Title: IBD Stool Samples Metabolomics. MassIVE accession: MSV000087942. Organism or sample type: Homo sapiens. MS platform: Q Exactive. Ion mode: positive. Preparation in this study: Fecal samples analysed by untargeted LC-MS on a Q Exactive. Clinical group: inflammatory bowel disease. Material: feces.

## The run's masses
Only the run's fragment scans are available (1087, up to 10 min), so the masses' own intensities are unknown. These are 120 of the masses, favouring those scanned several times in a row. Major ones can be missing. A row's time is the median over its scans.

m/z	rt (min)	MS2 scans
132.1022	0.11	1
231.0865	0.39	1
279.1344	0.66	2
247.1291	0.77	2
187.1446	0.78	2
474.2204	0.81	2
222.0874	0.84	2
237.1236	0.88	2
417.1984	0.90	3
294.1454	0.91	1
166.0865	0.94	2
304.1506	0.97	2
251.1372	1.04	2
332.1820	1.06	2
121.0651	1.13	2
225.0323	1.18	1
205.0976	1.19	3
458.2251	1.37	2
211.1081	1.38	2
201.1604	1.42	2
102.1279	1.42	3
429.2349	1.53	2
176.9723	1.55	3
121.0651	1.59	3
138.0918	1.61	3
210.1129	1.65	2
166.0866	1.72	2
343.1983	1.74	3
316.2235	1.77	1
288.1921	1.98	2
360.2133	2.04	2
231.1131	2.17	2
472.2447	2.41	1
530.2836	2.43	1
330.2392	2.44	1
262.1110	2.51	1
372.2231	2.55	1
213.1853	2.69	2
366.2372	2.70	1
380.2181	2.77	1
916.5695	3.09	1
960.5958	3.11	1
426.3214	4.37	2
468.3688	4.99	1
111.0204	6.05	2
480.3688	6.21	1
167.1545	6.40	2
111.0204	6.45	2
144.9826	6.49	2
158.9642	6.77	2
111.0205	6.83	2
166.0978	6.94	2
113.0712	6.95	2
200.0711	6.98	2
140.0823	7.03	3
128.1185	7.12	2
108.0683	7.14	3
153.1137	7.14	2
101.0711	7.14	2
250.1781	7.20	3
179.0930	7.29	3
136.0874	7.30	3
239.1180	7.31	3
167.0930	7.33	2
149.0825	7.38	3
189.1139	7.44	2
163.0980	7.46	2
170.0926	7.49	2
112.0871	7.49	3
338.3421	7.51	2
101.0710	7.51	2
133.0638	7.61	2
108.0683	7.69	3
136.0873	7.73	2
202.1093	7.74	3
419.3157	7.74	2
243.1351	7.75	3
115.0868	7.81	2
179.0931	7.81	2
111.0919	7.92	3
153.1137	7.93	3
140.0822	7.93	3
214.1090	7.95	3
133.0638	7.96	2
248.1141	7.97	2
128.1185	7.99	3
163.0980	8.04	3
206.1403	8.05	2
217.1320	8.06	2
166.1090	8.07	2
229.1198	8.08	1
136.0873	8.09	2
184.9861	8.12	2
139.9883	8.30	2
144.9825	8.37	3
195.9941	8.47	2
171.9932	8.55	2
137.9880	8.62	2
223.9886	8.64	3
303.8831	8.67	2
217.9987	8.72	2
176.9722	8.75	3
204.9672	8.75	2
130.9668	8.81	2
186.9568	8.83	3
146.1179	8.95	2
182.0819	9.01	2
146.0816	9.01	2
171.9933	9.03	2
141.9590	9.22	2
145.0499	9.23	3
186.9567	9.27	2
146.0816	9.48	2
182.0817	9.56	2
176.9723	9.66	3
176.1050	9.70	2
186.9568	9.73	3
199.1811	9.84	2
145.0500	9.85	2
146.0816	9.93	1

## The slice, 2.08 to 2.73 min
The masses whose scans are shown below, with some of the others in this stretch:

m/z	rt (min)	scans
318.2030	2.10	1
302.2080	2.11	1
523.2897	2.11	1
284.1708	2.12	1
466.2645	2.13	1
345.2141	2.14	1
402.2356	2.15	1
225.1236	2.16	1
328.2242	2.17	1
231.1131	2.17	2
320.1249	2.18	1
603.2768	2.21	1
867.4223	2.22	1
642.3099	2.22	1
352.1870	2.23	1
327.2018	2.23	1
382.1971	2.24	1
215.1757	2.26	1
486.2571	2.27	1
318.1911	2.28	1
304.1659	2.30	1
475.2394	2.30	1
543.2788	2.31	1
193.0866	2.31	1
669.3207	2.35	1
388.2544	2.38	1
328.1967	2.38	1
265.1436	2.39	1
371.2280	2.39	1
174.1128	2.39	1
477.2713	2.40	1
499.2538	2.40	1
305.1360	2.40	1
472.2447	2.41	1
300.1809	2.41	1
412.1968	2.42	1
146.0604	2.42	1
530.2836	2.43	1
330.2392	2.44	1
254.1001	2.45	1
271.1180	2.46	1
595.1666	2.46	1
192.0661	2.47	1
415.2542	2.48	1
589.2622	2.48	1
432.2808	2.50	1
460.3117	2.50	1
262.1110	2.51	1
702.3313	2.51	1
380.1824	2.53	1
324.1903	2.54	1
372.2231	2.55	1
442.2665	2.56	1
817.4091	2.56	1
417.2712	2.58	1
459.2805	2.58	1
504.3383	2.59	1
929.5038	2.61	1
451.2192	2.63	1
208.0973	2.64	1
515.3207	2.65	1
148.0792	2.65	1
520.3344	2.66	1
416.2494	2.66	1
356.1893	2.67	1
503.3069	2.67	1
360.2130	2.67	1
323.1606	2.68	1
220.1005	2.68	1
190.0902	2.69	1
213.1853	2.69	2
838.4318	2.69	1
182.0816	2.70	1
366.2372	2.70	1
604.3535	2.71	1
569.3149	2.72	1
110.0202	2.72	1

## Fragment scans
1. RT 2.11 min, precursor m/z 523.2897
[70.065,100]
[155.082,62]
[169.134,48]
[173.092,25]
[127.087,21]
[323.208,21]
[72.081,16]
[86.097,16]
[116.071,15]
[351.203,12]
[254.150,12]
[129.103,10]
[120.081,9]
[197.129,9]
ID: Low-mass fragments fit 173.092 C7H13N2O3+, 169.134 C9H17N2O+, 155.082 C7H11N2O2+, 129.103 C6H13N2O+, 127.087 C6H11N2O+, 120.081 C8H10N+, 116.071 C5H10NO2+, 86.097 C5H12N+, 72.081 C4H10N+, 70.065 C4H8N+. Commonly read as 86.097 (leucine or isoleucine immonium), 70.065 (proline immonium), though other structures fit. Formula: undetermined. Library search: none.

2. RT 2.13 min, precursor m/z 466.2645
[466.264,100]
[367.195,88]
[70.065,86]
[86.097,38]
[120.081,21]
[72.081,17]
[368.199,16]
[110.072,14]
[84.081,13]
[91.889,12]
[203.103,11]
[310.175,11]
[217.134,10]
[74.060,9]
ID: C20H37N5NaO6+; most likely C20H37N5O6 as [M+Na]+. No structure assigned.
Peak formulas, by exact mass:
  70.065 C4H8N+
  72.081 C4H10N+
  74.060 C3H8NO+
  84.081 C5H10N+
  86.097 C5H12N+
  110.072 C5H8N3+
  120.081 C8H10N+
  203.103 C8H15N2O4+
  217.134 C13H17N2O+
  310.175 C13H25N3NaO4+
  367.195 C15H28N4NaO5+ (loss of C5H9NO)
  466.264 precursor

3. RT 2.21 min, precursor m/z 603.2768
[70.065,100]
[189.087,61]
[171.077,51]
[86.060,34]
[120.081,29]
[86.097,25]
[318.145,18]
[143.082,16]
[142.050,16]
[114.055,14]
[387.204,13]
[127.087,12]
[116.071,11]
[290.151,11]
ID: Low-mass fragments fit 171.077 C7H11N2O3+, 143.082 C6H11N2O2+, 142.050 C6H8NO3+, 127.087 C6H11N2O+, 120.081 C8H10N+, 116.071 C5H10NO2+, 114.055 C5H8NO2+, 86.097 C5H12N+, 86.060 C4H8NO+, 70.065 C4H8N+. Commonly read as 120.081 (phenylalanine immonium), 86.097 (leucine or isoleucine immonium), 70.065 (proline immonium), though other structures fit. Formula: undetermined. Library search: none.

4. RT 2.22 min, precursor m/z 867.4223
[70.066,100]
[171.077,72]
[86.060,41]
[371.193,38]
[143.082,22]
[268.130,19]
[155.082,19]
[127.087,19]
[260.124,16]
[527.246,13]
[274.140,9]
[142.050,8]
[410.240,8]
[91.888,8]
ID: Ion formula probably C40H60N8NaO12+. Another ion of the same compound would help confirm this.
Peak formulas, by exact mass:
  70.066 C4H8N+
  86.060 C4H8NO+
  127.087 C6H11N2O+
  142.050 C6H8NO3+
  143.082 C6H11N2O2+
  155.082 C7H11N2O2+
  171.077 C7H11N2O3+
  268.130 C12H18N3O4+
  274.140 C11H20N3O5+

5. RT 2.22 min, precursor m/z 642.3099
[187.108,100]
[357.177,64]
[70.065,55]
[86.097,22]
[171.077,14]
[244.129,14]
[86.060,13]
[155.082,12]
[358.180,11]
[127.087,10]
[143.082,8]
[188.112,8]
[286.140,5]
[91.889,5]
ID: C27H44N7O11+; most likely C27H43N7O11 as [M+H]+. No structure assigned.
Peak formulas, by exact mass:
  70.065 C4H8N+
  86.060 C4H8NO+
  86.097 C5H12N+
  127.087 C6H11N2O+
  143.082 C6H11N2O2+
  155.082 C7H11N2O2+
  171.077 C7H11N2O3+
  187.108 C8H15N2O3+
  244.129 C10H18N3O4+
  286.140 C12H20N3O5+

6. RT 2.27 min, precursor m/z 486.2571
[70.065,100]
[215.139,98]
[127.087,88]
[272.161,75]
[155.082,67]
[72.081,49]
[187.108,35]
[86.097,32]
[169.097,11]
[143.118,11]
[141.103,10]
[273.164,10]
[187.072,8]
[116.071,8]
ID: Low-mass fragments fit 169.097 C8H13N2O2+, 155.082 C7H11N2O2+, 143.118 C7H15N2O+, 141.103 C7H13N2O+, 127.087 C6H11N2O+, 116.071 C5H10NO2+, 86.097 C5H12N+, 72.081 C4H10N+, 70.065 C4H8N+. Commonly read as 86.097 (leucine or isoleucine immonium), 70.065 (proline immonium), though other structures fit. Formula: undetermined. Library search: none.

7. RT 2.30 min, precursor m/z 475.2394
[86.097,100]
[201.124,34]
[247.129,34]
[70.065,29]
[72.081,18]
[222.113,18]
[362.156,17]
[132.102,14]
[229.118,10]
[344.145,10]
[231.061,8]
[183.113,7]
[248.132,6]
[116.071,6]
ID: C20H35N4O9+; most likely C20H34N4O9 as [M+H]+. No structure assigned. Likely class: Polypeptides.
Peak formulas, by exact mass:
  70.065 C4H8N+
  72.081 C4H10N+
  86.097 C5H12N+
  116.071 C5H10NO2+
  132.102 C6H14NO2+
  183.113 C9H15N2O2+
  201.124 C9H17N2O3+
  222.113 C12H16NO3+
  229.118 C10H17N2O4+
  231.061 C8H11N2O6+
  247.129 C10H19N2O5+
  344.145 C14H22N3O7+
  362.156 C14H24N3O8+

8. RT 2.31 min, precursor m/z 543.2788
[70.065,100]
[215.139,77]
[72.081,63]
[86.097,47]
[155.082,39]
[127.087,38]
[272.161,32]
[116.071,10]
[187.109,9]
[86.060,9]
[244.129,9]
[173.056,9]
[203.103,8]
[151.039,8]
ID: Ion formula probably C23H39N6O9+. Another ion of the same compound would help confirm this.
Peak formulas, by exact mass:
  70.065 C4H8N+
  72.081 C4H10N+
  86.060 C4H8NO+
  86.097 C5H12N+
  116.071 C5H10NO2+
  127.087 C6H11N2O+
  151.039 C8H7O3+
  155.082 C7H11N2O2+
  173.056 C6H9N2O4+
  187.109 C8H15N2O3+
  203.103 C8H15N2O4+
  215.139 C10H19N2O3+
  244.129 C10H18N3O4+
  272.161 C12H22N3O4+

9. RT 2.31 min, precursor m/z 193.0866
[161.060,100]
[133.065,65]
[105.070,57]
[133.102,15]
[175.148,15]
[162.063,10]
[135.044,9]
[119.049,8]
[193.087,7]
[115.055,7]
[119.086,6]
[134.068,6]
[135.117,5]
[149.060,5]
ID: Composition C11H13O3+; not identified further.
Peak formulas, by exact mass:
  105.070 C8H9+ (loss of C3H4O3)
  115.055 C9H7+ (loss of C2H6O3)
  119.049 C8H7O+ (loss of C3H6O2)
  119.086 C9H11+ (loss of C2H2O3)
  133.065 C9H9O+ (loss of C2H4O2)
  135.044 C8H7O2+ (loss of C3H6O)
  149.060 C9H9O2+ (loss of C2H4O)
  161.060 C10H9O2+ (loss of CH4O)
  193.087 precursor

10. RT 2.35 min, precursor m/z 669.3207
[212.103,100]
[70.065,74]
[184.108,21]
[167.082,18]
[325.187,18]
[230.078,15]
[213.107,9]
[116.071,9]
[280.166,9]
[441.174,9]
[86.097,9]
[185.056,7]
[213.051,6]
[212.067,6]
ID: C28H45N8O11+; most likely C28H44N8O11 as [M+H]+. No structure assigned. Likely class: Polypeptides.
Peak formulas, by exact mass:
  70.065 C4H8N+
  86.097 C5H12N+
  116.071 C5H10NO2+
  167.082 C8H11N2O2+
  184.108 C8H14N3O2+
  185.056 C7H9N2O4+
  212.067 C8H10N3O4+
  212.103 C9H14N3O3+
  230.078 C8H12N3O5+
  280.166 C14H22N3O3+
  441.174 C17H25N6O8+

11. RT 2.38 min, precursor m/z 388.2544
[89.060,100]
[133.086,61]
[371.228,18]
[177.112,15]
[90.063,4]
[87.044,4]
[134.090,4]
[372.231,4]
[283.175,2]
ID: Octaethylene glycol, OCCOCCOCCOCCOCCOCCOCCOCCO; C16H34O9, [M+NH4]+. No standard was run. Likely class: Organooxygen compounds.
Ranked candidates for C16H34O9 [M+NH4]+:
  Octaethylene glycol, OCCOCCOCCOCCOCCOCCOCCOCCO 90%
  not listed 10%
Peak formulas, by exact mass:
  89.060 C4H9O2+
  133.086 C6H13O3+
  177.112 C8H17O4+
  371.228 C16H35O9+ (loss of NH3)

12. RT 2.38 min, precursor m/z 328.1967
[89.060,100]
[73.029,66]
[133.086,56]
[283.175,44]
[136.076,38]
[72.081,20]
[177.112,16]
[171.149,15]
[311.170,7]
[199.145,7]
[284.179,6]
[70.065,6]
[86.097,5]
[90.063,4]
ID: Composition C13H30NO8+; not identified further. Likely class: Carboxylic acids and derivatives.
Peak formulas, by exact mass:
  73.029 C3H5O2+
  89.060 C4H9O2+
  133.086 C6H13O3+
  177.112 C8H17O4+
  283.175 C12H27O7+ (loss of CH3NO)
  311.170 C13H27O8+ (loss of NH3)

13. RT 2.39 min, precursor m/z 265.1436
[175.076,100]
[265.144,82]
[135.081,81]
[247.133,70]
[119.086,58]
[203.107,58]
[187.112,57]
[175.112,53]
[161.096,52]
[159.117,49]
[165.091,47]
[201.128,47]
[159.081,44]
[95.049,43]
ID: Composition C15H21O4+; not identified further.
Peak formulas, by exact mass:
  95.049 C6H7O+
  119.086 C9H11+
  135.081 C9H11O+
  159.081 C11H11O+
  159.117 C12H15+
  161.096 C11H13O+
  165.091 C10H13O2+
  175.076 C11H11O2+ (loss of C4H10O2)
  175.112 C12H15O+ (loss of C3H6O3)
  187.112 C13H15O+ (loss of C2H6O3)
  201.128 C14H17O+ (loss of CH2O2 + H2O)
  203.107 C13H15O2+ (loss of C2H6O2)
  247.133 C15H19O3+ (loss of H2O)
  265.144 precursor

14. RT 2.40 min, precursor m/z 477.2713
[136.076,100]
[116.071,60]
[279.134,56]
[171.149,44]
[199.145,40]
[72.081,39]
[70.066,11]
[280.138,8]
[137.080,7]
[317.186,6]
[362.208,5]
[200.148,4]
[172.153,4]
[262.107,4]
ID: C24H37N4O6+; most likely C24H36N4O6 as [M+H]+. No structure assigned. Likely class: Polypeptides.
Ranked candidates for C24H36N4O6 [M+H]+:
  CC(C)C(N)C(=O)NC(C(=O)NC(Cc1ccc(O)cc1)C(=O)N1CCCC1C(=O)O)C(C)C (in silico) 19%
  not listed 81%
Peak formulas, by exact mass:
  70.066 C4H8N+
  72.081 C4H10N+
  116.071 C5H10NO2+
  136.076 C8H10NO+
  171.149 C9H19N2O+
  199.145 C10H19N2O2+
  279.134 C14H19N2O4+
  317.186 C18H25N2O3+
  362.208 C19H28N3O4+

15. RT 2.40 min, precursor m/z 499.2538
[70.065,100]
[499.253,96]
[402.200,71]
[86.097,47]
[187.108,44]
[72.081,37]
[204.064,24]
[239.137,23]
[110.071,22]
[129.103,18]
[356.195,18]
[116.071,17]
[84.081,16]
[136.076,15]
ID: Comes out with scan 14, and the two masses fit one molecule, C24H36N4O6, as [M+H]+ there and [M+Na]+ here. That would make the ion C24H36N4NaO6+.
Peak formulas, by exact mass:
  70.065 C4H8N+
  72.081 C4H10N+
  84.081 C5H10N+
  86.097 C5H12N+
  110.071 C5H8N3+
  116.071 C5H10NO2+
  129.103 C6H13N2O+
  136.076 C8H10NO+
  187.108 C8H15N2O3+
  204.064 C9H11NNaO3+
  239.137 C10H20N2NaO3+
  356.195 C18H27N3NaO3+
  402.200 C19H29N3NaO5+ (loss of C5H7NO)
  499.253 precursor

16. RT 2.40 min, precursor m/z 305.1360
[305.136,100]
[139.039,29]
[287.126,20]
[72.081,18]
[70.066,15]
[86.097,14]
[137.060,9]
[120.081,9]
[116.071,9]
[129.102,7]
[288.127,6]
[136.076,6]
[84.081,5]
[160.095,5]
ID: Level 4: C13H16N6O3 | [M+H]+.
Peak formulas, by exact mass:
  70.066 C4H8N+
  72.081 C4H10N+
  84.081 C5H10N+
  86.097 C5H12N+
  116.071 C5H10NO2+
  120.081 C8H10N+
  129.102 C6H13N2O+
  136.076 C8H10NO+
  137.060 C8H9O2+
  139.039 C7H7O3+
  287.126 C13H15N6O2+ (loss of H2O)
  305.136 precursor

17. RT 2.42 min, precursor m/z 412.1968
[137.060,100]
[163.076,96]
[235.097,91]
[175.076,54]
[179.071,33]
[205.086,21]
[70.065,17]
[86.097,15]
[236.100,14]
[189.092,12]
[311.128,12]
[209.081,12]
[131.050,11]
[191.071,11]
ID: C20H30NO8+; most likely C20H26O8 as [M+NH4]+. No structure assigned.
Peak formulas, by exact mass:
  131.050 C9H7O+
  137.060 C8H9O2+
  163.076 C10H11O2+
  175.076 C11H11O2+
  179.071 C10H11O3+
  189.092 C12H13O2+
  191.071 C11H11O3+
  205.086 C12H13O3+
  209.081 C11H13O4+
  235.097 C13H15O4+
  311.128 C19H19O4+

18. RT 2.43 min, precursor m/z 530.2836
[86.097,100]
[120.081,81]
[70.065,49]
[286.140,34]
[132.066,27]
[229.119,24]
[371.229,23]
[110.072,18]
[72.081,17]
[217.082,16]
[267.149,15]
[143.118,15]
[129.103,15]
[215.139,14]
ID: Low-mass fragments fit 143.118 C7H15N2O+, 132.066 C5H10NO3+, 129.103 C6H13N2O+, 120.081 C8H10N+, 110.072 C5H8N3+, 86.097 C5H12N+, 72.081 C4H10N+, 70.065 C4H8N+. Commonly read as 120.081 (phenylalanine immonium), 110.072 (histidine immonium), 86.097 (leucine or isoleucine immonium), though other structures fit. Formula: undetermined. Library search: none.

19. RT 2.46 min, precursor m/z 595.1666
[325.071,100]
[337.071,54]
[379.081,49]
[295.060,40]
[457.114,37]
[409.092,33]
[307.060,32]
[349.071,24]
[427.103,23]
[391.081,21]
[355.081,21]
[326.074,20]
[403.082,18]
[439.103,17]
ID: Vicenin 2, C27H30O15, [M+H]+, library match (level 2). SMILES OCC1OC(c2c(O)c(C3OC(CO)C(O)C(O)C3O)c3oc(-c4ccc(O)cc4)cc(=O)c3c2O)C(O)C(O)C1O Alternative with the same formula: 5,7-dihydroxy-3-(4-hydroxyphenyl)-6,8-bis[3,4,5-trihydroxy-6-(hydroxymethyl)oxan-2-yl]chromen-4-one (O=c1c(-c2ccc(O)cc2)coc2c(C3OC(CO)C(O)C(O)C3O)c(O)c(C3OC(CO)C(O)C(O)C3O)c(O)c12). Compound class: Phenylpropanoids and polyketides > Flavonoids.
Peak formulas, by exact mass:
  295.060 C17H11O5+
  307.060 C18H11O5+
  325.071 C18H13O6+
  337.071 C19H13O6+
  355.081 C19H15O7+
  427.103 C22H19O9+
  457.114 C23H21O10+

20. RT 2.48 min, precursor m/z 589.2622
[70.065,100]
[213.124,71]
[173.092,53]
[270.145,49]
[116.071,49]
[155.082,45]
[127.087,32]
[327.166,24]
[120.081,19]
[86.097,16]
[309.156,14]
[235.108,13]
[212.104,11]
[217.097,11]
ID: Ion formula probably C27H37N6O9+.
Peak formulas, by exact mass:
  70.065 C4H8N+
  86.097 C5H12N+
  116.071 C5H10NO2+
  120.081 C8H10N+
  127.087 C6H11N2O+
  155.082 C7H11N2O2+
  173.092 C7H13N2O3+
  212.104 C9H14N3O3+
  213.124 C10H17N2O3+
  217.097 C12H13N2O2+
  235.108 C12H15N2O3+
  270.145 C12H20N3O4+
  309.156 C14H21N4O4+

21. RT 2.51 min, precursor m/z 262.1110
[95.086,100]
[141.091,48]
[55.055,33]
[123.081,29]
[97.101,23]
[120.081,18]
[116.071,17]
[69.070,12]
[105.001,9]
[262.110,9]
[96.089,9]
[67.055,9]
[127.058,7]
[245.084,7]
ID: C11H20NO4S+; most likely C11H19NO4S as [M+H]+. No structure assigned. Likely class: Carboxylic acids and derivatives.
Ranked candidates for C11H19NO4S [M+H]+:
  CCCC1C(=O)OC(C)C1SCC(N)C(=O)O (in silico) 14%
  not listed 86%
Peak formulas, by exact mass:
  55.055 C4H7+
  67.055 C5H7+
  69.070 C5H9+
  95.086 C7H11+
  97.101 C7H13+
  105.001 C3H5O2S+
  116.071 C5H10NO2+
  120.081 C8H10N+
  123.081 C8H11O+
  127.058 C7H11S+
  141.091 C8H13O2+
  245.084 C11H17O4S+ (loss of NH3)
  262.110 precursor

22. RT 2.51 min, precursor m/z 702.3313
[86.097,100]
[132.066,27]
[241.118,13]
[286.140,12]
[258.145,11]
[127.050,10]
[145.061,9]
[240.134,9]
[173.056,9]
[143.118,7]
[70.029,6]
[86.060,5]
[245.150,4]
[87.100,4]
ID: C29H48N7O13+; most likely C29H47N7O13 as [M+H]+. No structure assigned. Likely class: Carboxylic acids and derivatives.
Peak formulas, by exact mass:
  70.029 C3H4NO+
  86.060 C4H8NO+
  86.097 C5H12N+
  127.050 C5H7N2O2+
  132.066 C5H10NO3+
  143.118 C7H15N2O+
  145.061 C5H9N2O3+
  173.056 C6H9N2O4+
  240.134 C11H18N3O3+
  241.118 C11H17N2O4+
  245.150 C11H21N2O4+
  258.145 C11H20N3O4+
  286.140 C12H20N3O5+

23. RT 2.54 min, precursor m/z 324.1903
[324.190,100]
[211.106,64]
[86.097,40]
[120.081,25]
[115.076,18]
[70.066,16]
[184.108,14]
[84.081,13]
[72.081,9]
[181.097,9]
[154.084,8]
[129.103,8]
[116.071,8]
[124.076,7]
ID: C14H27N3NaO4+; most likely C14H27N3O4 as [M+Na]+. No structure assigned.
Peak formulas, by exact mass:
  70.066 C4H8N+
  72.081 C4H10N+
  84.081 C5H10N+
  86.097 C5H12N+
  115.076 C6H11O2+
  116.071 C5H10NO2+
  120.081 C8H10N+
  124.076 C7H10NO+
  129.103 C6H13N2O+
  154.084 C6H13NNaO2+
  181.097 C9H13N2O2+
  184.108 C8H14N3O2+
  211.106 C8H16N2NaO3+
  324.190 precursor

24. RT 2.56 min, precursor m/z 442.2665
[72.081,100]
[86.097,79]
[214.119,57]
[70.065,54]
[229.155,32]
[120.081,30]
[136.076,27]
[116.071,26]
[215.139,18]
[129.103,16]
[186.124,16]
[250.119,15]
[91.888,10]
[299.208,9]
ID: C20H36N5O6+; most likely C20H35N5O6 as [M+H]+. No structure assigned.
Peak formulas, by exact mass:
  70.065 C4H8N+
  72.081 C4H10N+
  86.097 C5H12N+
  116.071 C5H10NO2+
  120.081 C8H10N+
  129.103 C6H13N2O+
  136.076 C8H10NO+
  186.124 C8H16N3O2+
  214.119 C9H16N3O3+
  215.139 C10H19N2O3+
  229.155 C11H21N2O3+
  250.119 C12H16N3O3+
  299.208 C14H27N4O3+

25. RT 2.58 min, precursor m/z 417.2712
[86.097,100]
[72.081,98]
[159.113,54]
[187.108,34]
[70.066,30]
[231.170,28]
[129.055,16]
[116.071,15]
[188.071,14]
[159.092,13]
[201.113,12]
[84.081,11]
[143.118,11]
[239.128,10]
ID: C19H37N4O6+; most likely C19H36N4O6 as [M+H]+. No structure assigned.
Peak formulas, by exact mass:
  70.066 C4H8N+
  72.081 C4H10N+
  84.081 C5H10N+
  86.097 C5H12N+
  116.071 C5H10NO2+
  129.055 C6H9O3+
  143.118 C7H15N2O+
  159.092 C10H11N2+
  159.113 C7H15N2O2+
  187.108 C8H15N2O3+
  188.071 C11H10NO2+
  231.170 C11H23N2O3+
  239.128 C13H19O4+

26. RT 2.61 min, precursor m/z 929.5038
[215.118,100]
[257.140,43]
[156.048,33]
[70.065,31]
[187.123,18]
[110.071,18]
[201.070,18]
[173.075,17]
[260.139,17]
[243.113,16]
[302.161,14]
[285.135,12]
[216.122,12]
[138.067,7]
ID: Low-mass fragments fit 138.067 C6H8N3O+, 110.071 C5H8N3+, 70.065 C4H8N+. Commonly read as 110.071 (histidine immonium), 70.065 (proline immonium), though other structures fit. Formula: undetermined. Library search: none.

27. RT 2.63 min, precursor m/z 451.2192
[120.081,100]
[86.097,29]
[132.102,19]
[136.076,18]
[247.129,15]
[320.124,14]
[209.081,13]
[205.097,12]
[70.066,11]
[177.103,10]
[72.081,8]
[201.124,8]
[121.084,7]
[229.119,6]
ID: C21H31N4O7+; most likely C21H30N4O7 as [M+H]+. No structure assigned. Likely class: Polypeptides.
Ranked candidates for C21H30N4O7 [M+H]+:
  CCC(C)C(NC(=O)C(CC(=O)O)NC(=O)CNC(=O)C(N)Cc1ccccc1)C(=O)O (in silico) 12%
  CC(C)CC(NC(=O)C(CC(=O)O)NC(=O)CNC(=O)C(N)Cc1ccccc1)C(=O)O (in silico) 3%
  not listed 85%
Peak formulas, by exact mass:
  70.066 C4H8N+
  72.081 C4H10N+
  86.097 C5H12N+
  120.081 C8H10N+
  132.102 C6H14NO2+
  136.076 C8H10NO+
  177.103 C10H13N2O+
  201.124 C9H17N2O3+
  205.097 C11H13N2O2+
  209.081 C11H13O4+
  229.119 C10H17N2O4+
  247.129 C10H19N2O5+
  320.124 C15H18N3O5+

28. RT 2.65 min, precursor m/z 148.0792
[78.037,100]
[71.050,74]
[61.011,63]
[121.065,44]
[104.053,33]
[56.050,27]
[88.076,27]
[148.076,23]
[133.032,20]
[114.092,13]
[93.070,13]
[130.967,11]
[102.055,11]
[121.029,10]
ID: C6H14NOS+; most likely C6H13NOS as [M+H]+. No structure assigned.
Ranked candidates for C6H13NOS [M+H]+:
  N-(2-sulfanylethyl)butanamide, CCCC(=O)NCCS 40%
  N-(1-sulfanylethyl)butanamide, CCCC(=O)NC(C)S 6%
  not listed 54%
Peak formulas, by exact mass:
  56.050 C3H6N+ (loss of C3H8OS)
  61.011 C2H5S+ (loss of C4H9NO)
  71.050 C4H7O+ (loss of C2H7NS)
  78.037 C2H8NS+ (loss of C4H6O)
  88.076 C4H10NO+ (loss of C2H4S)
  104.053 C4H10NS+ (loss of C2H4O)
  114.092 C6H12NO+ (loss of H2S)

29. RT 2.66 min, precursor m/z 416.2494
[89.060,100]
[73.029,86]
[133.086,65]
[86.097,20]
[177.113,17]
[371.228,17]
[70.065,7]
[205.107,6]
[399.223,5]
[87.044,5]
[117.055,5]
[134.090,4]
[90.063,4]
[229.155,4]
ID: Composition C17H38NO10+; not identified further. Likely class: Carboxylic acids and derivatives.
Peak formulas, by exact mass:
  73.029 C3H5O2+
  87.044 C4H7O2+
  89.060 C4H9O2+
  117.055 C5H9O3+
  133.086 C6H13O3+
  177.113 C8H17O4+
  205.107 C9H17O5+
  371.228 C16H35O9+ (loss of CH3NO)
  399.223 C17H35O10+ (loss of NH3)

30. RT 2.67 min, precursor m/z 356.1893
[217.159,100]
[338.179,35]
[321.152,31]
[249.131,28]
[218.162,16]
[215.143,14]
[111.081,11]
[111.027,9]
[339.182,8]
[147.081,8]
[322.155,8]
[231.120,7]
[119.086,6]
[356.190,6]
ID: Composition C18H30NO4S+; not identified further.
Peak formulas, by exact mass:
  111.027 C6H7S+
  111.081 C7H11O+
  119.086 C9H11+
  147.081 C10H11O+
  215.143 C15H19O+
  217.159 C15H21O+
  231.120 C15H19S+
  249.131 C15H21OS+
  321.152 C18H25O3S+ (loss of H2O + NH3)
  338.179 C18H28NO3S+ (loss of H2O)
  356.190 precursor

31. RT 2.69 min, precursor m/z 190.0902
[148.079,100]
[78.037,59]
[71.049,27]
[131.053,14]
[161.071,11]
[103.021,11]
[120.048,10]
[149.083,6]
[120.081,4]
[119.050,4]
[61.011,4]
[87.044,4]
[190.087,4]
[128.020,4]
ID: Losses from the precursor: C2H2O to 148.079. Formula candidates: C8H16NO2S+, score 0.86. If right, neutral C8H15NO2S, [M+H]+. Under C8H16NO2S+: assigned product ions: 148.079 C6H14NOS+, 131.053 C6H11OS+, 120.081 C8H10N+, 120.048 C4H10NOS+, 103.021 C4H7OS+, 78.037 C2H8NS+, 71.049 C4H7O+, 61.011 C2H5S+. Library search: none.

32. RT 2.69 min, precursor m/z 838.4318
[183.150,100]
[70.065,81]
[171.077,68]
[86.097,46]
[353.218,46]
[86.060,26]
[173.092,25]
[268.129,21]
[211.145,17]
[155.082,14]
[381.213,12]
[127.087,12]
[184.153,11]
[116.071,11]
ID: Low-mass fragments fit 173.092 C7H13N2O3+, 171.077 C7H11N2O3+, 155.082 C7H11N2O2+, 127.087 C6H11N2O+, 116.071 C5H10NO2+, 86.097 C5H12N+, 86.060 C4H8NO+, 70.065 C4H8N+. Commonly read as 86.097 (leucine or isoleucine immonium), 70.065 (proline immonium), though other structures fit. Formula: undetermined. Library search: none.

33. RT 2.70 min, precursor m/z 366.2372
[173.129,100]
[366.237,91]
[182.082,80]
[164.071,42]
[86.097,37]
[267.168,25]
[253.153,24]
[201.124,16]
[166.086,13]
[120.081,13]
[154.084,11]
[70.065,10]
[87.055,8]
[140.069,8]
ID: C17H33N3NaO4+; most likely C17H33N3O4 as [M+Na]+. No structure assigned.
Peak formulas, by exact mass:
  70.065 C4H8N+
  86.097 C5H12N+
  87.055 C3H7N2O+
  120.081 C8H10N+
  140.069 C5H11NNaO2+
  154.084 C6H13NNaO2+
  164.071 C9H10NO2+
  166.086 C9H12NO2+
  173.129 C8H17N2O2+
  182.082 C9H12NO3+
  201.124 C9H17N2O3+
  253.153 C11H22N2NaO3+
  267.168 C12H24N2NaO3+ (loss of C5H9NO)
  366.237 precursor

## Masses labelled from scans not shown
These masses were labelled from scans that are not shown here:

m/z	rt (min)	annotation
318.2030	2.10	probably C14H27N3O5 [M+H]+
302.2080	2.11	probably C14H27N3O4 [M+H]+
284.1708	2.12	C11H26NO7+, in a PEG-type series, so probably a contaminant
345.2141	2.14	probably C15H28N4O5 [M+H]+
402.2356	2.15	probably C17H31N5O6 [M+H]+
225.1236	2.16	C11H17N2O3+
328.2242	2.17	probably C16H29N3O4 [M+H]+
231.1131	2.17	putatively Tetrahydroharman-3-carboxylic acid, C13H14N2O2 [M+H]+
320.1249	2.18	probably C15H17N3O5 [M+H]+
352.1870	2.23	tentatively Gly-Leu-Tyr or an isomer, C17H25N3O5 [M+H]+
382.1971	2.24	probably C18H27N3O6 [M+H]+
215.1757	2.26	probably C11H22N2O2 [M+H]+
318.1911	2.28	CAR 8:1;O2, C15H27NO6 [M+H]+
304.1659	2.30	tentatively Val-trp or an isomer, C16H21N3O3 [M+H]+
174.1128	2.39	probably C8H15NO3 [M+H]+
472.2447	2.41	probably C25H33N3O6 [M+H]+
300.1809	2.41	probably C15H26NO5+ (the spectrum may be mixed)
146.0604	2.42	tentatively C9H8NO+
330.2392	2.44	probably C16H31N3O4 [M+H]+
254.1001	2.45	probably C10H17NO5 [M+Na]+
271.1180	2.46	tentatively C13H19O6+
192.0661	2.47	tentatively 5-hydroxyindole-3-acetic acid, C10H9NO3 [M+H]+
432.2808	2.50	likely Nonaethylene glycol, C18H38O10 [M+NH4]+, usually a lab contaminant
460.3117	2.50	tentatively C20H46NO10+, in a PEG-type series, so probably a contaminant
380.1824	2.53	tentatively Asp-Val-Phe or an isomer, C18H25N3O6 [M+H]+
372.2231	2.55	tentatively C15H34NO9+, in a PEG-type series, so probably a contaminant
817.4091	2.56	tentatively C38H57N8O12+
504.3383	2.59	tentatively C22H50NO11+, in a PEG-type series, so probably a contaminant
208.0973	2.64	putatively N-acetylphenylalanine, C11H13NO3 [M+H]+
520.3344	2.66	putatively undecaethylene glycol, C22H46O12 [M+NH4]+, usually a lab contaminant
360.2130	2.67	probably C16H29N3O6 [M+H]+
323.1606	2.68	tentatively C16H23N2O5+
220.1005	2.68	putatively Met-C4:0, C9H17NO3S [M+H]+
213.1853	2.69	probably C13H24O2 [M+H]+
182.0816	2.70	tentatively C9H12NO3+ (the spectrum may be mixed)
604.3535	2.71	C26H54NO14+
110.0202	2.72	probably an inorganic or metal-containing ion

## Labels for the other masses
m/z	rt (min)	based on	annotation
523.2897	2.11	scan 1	not assigned
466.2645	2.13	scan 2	probably C20H37N5O6 [M+Na]+
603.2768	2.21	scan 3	not assigned
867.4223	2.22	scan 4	tentatively C40H60N8NaO12+
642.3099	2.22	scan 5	probably C27H43N7O11 [M+H]+
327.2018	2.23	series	probably an ethoxylated polymer, one of a series 44.026 Da apart in neutral mass
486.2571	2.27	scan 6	not assigned
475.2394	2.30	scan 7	probably C20H34N4O9 [M+H]+
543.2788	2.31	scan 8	tentatively C23H39N6O9+
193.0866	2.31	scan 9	C11H13O3+
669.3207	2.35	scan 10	probably C28H44N8O11 [M+H]+
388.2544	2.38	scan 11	Octaethylene glycol, C16H34O9 [M+NH4]+, usually a lab contaminant
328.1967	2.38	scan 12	C13H30NO8+, in a PEG-type series, so probably a contaminant
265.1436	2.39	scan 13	C15H21O4+
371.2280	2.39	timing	probably [M+H]+ of the molecule that gives 388.2544 (Octaethylene glycol), usually a lab contaminant
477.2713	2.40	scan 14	probably C24H36N4O6 [M+H]+
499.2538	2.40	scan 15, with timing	probably [M+Na]+ of the molecule that gives 477.2713 (C24H36N4O6)
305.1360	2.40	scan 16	probably C13H16N6O3 [M+H]+
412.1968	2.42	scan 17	probably C20H26O8 [M+NH4]+
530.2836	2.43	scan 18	not assigned
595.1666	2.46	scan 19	putatively Vicenin 2 or an isomer, C27H30O15 [M+H]+
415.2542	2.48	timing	probably [M+H]+ of the molecule that gives 432.2808 (likely Nonaethylene glycol), usually a lab contaminant
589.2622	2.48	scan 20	tentatively C27H37N6O9+
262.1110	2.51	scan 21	probably C11H19NO4S [M+H]+
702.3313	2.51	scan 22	probably C29H47N7O13 [M+H]+
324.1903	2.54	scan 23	probably C14H27N3O4 [M+Na]+
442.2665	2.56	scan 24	probably C20H35N5O6 [M+H]+
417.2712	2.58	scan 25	probably C19H36N4O6 [M+H]+
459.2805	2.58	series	probably an ethoxylated polymer, one of a series 44.026 Da apart in neutral mass
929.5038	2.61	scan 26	not assigned
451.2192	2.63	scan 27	probably C21H30N4O7 [M+H]+
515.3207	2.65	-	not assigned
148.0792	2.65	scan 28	probably C6H13NOS [M+H]+
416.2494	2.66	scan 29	C17H38NO10+, in a PEG-type series, so probably a contaminant
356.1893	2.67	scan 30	C18H30NO4S+
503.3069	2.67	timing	probably [M+H]+ of the molecule that gives 520.3344 (putatively undecaethylene glycol), usually a lab contaminant
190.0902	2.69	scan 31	not assigned
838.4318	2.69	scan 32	not assigned
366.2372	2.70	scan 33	probably C17H33N3O4 [M+Na]+
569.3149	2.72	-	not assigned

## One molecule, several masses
- At 2.38 min, 2 masses probably come from one molecule, Octaethylene glycol (C16H34O9), usually a lab contaminant: 388.2544 [M+NH4]+ and 371.2280 [M+H]+.
- At 2.40 min, 2 masses probably come from one molecule, C24H36N4O6: 477.2713 [M+H]+ and 499.2538 [M+Na]+.
- At 2.50 min, 2 masses probably come from one molecule, likely Nonaethylene glycol (C18H38O10), usually a lab contaminant: 432.2808 [M+NH4]+ and 415.2542 [M+H]+.
- At 2.66 min, 2 masses probably come from one molecule, putatively undecaethylene glycol (C22H46O12), usually a lab contaminant: 520.3344 [M+NH4]+ and 503.3069 [M+H]+.